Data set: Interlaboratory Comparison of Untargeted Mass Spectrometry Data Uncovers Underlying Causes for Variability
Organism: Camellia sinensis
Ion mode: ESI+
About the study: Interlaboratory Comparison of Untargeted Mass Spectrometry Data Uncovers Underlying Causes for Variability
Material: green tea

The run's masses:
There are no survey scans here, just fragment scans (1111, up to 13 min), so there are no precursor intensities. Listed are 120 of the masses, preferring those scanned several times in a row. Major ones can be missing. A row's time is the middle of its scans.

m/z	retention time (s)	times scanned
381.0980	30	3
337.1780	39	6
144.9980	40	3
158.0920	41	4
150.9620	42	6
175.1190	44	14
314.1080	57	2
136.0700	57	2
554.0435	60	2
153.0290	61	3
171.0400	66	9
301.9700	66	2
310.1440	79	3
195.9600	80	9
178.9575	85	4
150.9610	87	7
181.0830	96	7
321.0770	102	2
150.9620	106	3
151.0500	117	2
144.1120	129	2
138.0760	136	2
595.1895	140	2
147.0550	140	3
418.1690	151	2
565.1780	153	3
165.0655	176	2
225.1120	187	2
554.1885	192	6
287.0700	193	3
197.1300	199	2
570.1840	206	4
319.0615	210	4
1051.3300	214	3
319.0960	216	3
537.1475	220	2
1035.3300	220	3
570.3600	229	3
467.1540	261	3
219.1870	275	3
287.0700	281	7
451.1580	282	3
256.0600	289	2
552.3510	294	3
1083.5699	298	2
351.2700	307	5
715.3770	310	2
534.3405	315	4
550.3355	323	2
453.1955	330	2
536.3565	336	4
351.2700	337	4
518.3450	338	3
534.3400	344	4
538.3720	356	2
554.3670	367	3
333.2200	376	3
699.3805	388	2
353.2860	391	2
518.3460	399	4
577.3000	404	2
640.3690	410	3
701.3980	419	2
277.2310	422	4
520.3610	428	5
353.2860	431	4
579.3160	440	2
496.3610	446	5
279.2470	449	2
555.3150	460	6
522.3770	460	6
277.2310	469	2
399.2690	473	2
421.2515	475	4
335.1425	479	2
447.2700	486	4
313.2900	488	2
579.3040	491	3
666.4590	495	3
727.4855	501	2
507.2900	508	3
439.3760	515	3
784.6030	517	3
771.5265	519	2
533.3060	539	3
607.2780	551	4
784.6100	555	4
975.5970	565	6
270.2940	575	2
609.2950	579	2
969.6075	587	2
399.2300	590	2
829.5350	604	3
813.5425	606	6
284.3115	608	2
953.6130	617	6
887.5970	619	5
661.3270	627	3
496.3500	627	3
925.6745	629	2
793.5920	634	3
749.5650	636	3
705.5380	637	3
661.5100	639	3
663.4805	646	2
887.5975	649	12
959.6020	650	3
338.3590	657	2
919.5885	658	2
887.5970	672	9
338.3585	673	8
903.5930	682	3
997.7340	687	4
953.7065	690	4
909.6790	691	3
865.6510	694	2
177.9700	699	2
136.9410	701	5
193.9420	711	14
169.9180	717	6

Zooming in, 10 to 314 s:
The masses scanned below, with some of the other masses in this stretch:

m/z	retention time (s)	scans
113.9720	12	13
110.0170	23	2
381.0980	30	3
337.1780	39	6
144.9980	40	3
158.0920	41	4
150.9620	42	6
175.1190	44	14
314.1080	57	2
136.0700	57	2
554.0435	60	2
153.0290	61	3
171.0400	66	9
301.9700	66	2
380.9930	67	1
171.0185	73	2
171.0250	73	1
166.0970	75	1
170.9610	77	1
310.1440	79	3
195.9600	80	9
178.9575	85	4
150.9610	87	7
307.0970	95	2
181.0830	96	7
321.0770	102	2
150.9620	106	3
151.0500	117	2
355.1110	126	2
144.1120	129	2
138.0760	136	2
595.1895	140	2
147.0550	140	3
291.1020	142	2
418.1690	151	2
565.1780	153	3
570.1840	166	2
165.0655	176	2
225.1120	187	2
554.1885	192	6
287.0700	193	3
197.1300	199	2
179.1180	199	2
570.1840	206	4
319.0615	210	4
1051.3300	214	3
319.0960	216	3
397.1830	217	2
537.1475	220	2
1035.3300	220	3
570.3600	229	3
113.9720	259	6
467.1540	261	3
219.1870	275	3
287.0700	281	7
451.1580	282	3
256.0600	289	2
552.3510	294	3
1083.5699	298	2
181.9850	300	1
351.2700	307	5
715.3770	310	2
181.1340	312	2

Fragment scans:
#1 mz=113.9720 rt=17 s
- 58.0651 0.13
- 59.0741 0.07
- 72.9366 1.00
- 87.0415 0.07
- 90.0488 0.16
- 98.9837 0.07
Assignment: Reads as inorganic or metal-containing ion.

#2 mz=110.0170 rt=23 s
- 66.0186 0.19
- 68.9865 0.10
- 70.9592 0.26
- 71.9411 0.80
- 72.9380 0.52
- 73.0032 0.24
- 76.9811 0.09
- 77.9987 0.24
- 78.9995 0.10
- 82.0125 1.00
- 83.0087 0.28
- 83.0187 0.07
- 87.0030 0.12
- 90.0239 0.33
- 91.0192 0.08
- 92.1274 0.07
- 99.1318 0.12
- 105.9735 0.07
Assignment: Reads as inorganic or metal-containing ion. A better scan would help confirm this.

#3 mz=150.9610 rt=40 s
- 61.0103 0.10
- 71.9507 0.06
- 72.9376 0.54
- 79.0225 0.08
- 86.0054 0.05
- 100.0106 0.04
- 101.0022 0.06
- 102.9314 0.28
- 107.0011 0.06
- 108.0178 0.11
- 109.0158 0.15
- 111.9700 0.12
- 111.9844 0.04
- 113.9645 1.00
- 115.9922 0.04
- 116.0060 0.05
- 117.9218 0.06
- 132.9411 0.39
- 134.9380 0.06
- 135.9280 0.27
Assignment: Reads as inorganic or metal-containing ion. A better scan would help confirm this.

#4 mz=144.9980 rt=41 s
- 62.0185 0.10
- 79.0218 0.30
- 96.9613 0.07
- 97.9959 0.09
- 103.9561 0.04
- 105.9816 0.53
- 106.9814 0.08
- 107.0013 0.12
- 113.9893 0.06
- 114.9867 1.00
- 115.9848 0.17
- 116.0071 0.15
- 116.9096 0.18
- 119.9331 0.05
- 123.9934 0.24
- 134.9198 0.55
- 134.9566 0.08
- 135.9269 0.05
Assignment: Reads as inorganic or metal-containing ion.

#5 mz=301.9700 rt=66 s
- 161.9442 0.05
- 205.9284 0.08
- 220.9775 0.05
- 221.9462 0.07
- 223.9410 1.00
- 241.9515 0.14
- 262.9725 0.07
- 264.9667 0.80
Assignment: Reads as inorganic or metal-containing ion.

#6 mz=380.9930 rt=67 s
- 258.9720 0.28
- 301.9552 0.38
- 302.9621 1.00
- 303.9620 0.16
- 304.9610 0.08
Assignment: Reads as inorganic or metal-containing ion.

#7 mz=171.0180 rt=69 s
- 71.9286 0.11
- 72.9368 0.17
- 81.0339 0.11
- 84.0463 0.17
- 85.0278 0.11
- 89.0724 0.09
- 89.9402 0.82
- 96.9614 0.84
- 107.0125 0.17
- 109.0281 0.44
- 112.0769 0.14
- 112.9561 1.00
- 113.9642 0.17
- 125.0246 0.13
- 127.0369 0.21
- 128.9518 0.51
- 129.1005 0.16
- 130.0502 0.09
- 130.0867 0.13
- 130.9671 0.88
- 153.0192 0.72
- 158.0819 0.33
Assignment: Reads as inorganic or metal-containing ion.

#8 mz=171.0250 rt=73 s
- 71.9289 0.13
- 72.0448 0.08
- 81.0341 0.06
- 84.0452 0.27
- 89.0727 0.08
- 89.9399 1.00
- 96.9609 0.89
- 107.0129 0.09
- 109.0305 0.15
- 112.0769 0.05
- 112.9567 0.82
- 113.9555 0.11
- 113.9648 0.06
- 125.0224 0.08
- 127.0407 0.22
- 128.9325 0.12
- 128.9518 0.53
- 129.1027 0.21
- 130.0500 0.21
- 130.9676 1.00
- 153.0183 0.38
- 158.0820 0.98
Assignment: Reads as inorganic or metal-containing ion.

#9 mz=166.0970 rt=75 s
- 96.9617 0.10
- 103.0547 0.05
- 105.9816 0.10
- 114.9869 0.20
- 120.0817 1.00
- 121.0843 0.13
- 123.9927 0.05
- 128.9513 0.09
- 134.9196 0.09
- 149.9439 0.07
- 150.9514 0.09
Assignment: Tentative composition C8H12N3O+. A better scan would help confirm this.

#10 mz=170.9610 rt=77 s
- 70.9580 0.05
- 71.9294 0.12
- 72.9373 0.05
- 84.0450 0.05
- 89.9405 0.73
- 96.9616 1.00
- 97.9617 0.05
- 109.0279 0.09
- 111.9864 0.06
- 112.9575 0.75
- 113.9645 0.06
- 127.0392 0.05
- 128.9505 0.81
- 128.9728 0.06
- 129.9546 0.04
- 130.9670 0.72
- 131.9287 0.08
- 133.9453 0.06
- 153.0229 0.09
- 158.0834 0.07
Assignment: Reads as inorganic or metal-containing ion.

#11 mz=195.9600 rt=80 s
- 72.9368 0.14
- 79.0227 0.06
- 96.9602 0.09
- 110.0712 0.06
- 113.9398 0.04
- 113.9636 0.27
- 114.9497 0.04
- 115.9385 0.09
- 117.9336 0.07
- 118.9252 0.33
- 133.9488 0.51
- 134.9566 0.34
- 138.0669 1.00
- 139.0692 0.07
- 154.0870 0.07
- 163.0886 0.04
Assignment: Reads as inorganic or metal-containing ion.

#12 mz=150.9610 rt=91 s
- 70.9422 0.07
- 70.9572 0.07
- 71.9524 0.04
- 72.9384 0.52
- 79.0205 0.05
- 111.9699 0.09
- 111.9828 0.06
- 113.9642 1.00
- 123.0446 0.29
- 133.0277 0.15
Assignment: Reads as inorganic or metal-containing ion.

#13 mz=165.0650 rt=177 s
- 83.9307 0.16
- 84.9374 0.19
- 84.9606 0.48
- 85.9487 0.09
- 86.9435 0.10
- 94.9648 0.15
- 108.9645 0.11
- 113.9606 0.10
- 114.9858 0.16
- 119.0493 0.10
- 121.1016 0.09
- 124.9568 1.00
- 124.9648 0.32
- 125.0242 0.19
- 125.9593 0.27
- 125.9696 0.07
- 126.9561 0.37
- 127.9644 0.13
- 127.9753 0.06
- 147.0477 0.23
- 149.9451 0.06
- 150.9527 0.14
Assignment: Reads as inorganic or metal-containing ion. A better scan would help confirm this.

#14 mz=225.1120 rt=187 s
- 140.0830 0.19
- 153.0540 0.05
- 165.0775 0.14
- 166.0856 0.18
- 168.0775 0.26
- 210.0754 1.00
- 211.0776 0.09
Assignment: Tentative composition C12H17O4+. A better scan would help confirm this.

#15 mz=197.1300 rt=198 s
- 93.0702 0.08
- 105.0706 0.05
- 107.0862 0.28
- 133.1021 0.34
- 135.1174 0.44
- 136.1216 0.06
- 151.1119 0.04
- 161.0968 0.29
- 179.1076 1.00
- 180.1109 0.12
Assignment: Tentative composition C10H17N2O2+.

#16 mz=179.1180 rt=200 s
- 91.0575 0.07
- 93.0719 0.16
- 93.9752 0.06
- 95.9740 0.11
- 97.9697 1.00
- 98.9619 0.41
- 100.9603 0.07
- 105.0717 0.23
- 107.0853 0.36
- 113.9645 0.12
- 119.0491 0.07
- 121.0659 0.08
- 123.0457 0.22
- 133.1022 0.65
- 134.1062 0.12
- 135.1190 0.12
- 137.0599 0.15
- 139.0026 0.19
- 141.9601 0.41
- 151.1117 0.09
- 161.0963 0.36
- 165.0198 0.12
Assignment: Tentative composition C10H15N2O+.

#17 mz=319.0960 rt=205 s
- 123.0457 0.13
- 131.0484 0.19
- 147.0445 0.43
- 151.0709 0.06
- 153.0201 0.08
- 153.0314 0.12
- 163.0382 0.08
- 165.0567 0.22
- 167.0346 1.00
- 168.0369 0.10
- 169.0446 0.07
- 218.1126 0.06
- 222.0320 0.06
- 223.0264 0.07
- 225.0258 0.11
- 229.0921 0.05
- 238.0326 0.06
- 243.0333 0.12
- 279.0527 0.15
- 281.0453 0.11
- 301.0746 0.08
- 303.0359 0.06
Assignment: Tentative composition C20H15O4+.
Annotated peaks: m/z 167.0346 C8H7O4+ | m/z 163.0382 C9H7O3+ | m/z 147.0445 C9H7O2+ | m/z 131.0484 C9H7O+

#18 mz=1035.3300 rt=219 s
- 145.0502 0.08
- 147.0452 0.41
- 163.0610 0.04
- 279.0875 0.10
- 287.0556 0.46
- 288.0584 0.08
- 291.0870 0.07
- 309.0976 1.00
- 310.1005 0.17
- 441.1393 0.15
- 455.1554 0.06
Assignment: Tentative composition C48H59O25+.
Annotated peaks: m/z 455.1554 C21H27O11+ | m/z 441.1393 C20H25O11+ | m/z 309.0976 C15H17O7+ | m/z 291.0870 C15H15O6+ | m/z 287.0556 C15H11O6+ | m/z 279.0875 C14H15O6+ | m/z 163.0610 C6H11O5+ | m/z 147.0452 C9H7O2+ | m/z 145.0502 C6H9O4+

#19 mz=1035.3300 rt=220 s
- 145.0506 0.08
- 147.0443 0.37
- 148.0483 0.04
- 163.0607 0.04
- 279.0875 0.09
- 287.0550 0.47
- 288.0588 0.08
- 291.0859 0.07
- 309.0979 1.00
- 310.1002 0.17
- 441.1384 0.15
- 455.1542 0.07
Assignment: Tentative composition C48H59O25+.
Annotated peaks: m/z 455.1542 C21H27O11+ | m/z 441.1384 C20H25O11+ | m/z 309.0979 C15H17O7+ | m/z 291.0859 C15H15O6+ | m/z 287.0550 C15H11O6+ | m/z 279.0875 C14H15O6+ | m/z 163.0607 C6H11O5+ | m/z 147.0443 C9H7O2+ | m/z 145.0506 C6H9O4+

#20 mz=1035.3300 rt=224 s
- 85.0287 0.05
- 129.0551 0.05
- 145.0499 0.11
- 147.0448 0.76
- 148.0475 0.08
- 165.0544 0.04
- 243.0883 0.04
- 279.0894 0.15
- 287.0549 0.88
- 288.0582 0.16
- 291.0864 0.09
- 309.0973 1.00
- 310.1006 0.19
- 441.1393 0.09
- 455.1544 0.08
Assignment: Tentative composition C48H59O25+.
Annotated peaks: m/z 455.1544 C21H27O11+ | m/z 441.1393 C20H25O11+ | m/z 309.0973 C15H17O7+ | m/z 291.0864 C15H15O6+ | m/z 287.0549 C15H11O6+ | m/z 243.0883 C11H15O6+ | m/z 165.0544 C9H9O3+ | m/z 147.0448 C9H7O2+ | m/z 145.0499 C6H9O4+ | m/z 129.0551 C6H9O3+ | m/z 85.0287 C4H5O2+

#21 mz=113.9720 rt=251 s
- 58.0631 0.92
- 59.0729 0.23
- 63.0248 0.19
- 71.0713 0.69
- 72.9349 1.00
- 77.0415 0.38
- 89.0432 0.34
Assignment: Reads as inorganic or metal-containing ion. A better scan would help confirm this.

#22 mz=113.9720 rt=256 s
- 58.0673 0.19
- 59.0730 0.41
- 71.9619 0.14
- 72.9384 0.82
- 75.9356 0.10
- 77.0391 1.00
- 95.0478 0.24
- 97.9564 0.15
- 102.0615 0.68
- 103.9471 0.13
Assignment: Reads as inorganic or metal-containing ion. A better scan would help confirm this.

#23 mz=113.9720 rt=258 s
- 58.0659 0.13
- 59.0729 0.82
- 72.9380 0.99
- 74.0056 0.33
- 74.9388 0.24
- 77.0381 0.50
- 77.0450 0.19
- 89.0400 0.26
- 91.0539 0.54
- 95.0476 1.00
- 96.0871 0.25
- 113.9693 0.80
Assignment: Reads as inorganic or metal-containing ion. A better scan would help confirm this.

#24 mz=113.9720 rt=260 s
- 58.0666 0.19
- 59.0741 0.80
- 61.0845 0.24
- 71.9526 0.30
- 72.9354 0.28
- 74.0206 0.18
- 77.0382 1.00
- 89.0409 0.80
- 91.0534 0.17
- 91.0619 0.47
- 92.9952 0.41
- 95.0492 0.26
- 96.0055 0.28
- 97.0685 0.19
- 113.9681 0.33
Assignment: Reads as inorganic or metal-containing ion. A better scan would help confirm this.

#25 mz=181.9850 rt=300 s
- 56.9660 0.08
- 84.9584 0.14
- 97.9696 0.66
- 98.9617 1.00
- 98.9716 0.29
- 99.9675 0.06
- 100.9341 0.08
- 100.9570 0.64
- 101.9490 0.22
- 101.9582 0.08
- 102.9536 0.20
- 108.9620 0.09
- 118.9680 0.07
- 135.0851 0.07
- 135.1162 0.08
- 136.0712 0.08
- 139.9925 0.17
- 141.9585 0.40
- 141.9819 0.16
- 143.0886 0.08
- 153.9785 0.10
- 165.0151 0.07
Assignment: Reads as inorganic or metal-containing ion.

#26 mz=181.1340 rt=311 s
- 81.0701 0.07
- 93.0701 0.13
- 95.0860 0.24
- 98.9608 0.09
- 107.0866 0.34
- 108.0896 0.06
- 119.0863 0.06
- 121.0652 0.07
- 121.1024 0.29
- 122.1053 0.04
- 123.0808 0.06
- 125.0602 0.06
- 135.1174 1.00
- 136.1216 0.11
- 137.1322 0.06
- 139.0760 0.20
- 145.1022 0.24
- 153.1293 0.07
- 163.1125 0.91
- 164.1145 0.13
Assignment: Tentative composition C10H17N2O+. This ion alone may not settle the call.

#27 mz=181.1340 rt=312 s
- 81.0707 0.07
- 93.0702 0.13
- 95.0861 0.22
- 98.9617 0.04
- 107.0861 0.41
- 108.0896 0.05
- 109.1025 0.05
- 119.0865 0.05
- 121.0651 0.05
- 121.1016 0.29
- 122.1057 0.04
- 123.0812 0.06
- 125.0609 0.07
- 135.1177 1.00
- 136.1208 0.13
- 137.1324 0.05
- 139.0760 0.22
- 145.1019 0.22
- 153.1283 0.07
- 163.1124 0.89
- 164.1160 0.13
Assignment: Tentative composition C10H17N2O+. This ion alone may not settle the call.

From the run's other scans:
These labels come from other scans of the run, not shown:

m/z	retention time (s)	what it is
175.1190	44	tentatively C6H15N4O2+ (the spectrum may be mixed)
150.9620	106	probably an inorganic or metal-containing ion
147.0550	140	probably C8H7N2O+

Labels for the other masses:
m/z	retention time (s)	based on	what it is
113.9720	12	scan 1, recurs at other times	probably an inorganic or metal-containing ion (perhaps background, or a peak's tail)
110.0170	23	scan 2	probably an inorganic or metal-containing ion
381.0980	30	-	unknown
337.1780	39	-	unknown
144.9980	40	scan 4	probably an inorganic or metal-containing ion
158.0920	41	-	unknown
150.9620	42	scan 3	probably an inorganic or metal-containing ion
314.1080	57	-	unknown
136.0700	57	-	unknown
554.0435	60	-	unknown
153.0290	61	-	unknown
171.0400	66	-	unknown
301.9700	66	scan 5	probably an inorganic or metal-containing ion
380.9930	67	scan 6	probably an inorganic or metal-containing ion
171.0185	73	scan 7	probably an inorganic or metal-containing ion
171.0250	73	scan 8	probably an inorganic or metal-containing ion
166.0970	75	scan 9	tentatively C8H12N3O+
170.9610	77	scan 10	probably an inorganic or metal-containing ion
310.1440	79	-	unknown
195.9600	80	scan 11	probably an inorganic or metal-containing ion
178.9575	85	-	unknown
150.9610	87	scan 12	probably an inorganic or metal-containing ion
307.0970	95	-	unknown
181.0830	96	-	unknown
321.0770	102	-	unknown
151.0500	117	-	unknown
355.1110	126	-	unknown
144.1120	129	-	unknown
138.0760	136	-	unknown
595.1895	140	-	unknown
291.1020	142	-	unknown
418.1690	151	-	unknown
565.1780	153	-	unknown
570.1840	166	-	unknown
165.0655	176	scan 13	probably an inorganic or metal-containing ion
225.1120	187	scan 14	tentatively C12H17O4+
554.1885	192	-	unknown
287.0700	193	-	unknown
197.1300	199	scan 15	tentatively C10H17N2O2+
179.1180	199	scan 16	tentatively C10H15N2O+
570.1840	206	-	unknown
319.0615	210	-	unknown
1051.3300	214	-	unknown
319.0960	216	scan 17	tentatively C20H15O4+
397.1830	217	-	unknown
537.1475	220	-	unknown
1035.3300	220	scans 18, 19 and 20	tentatively C48H59O25+
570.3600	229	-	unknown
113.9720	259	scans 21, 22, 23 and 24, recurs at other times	probably an inorganic or metal-containing ion (perhaps background, or a peak's tail)
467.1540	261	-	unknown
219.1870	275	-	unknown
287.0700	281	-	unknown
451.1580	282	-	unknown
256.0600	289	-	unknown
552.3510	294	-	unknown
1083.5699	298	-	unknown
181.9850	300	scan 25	probably an inorganic or metal-containing ion
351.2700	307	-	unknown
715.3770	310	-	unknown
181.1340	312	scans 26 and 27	tentatively C10H17N2O+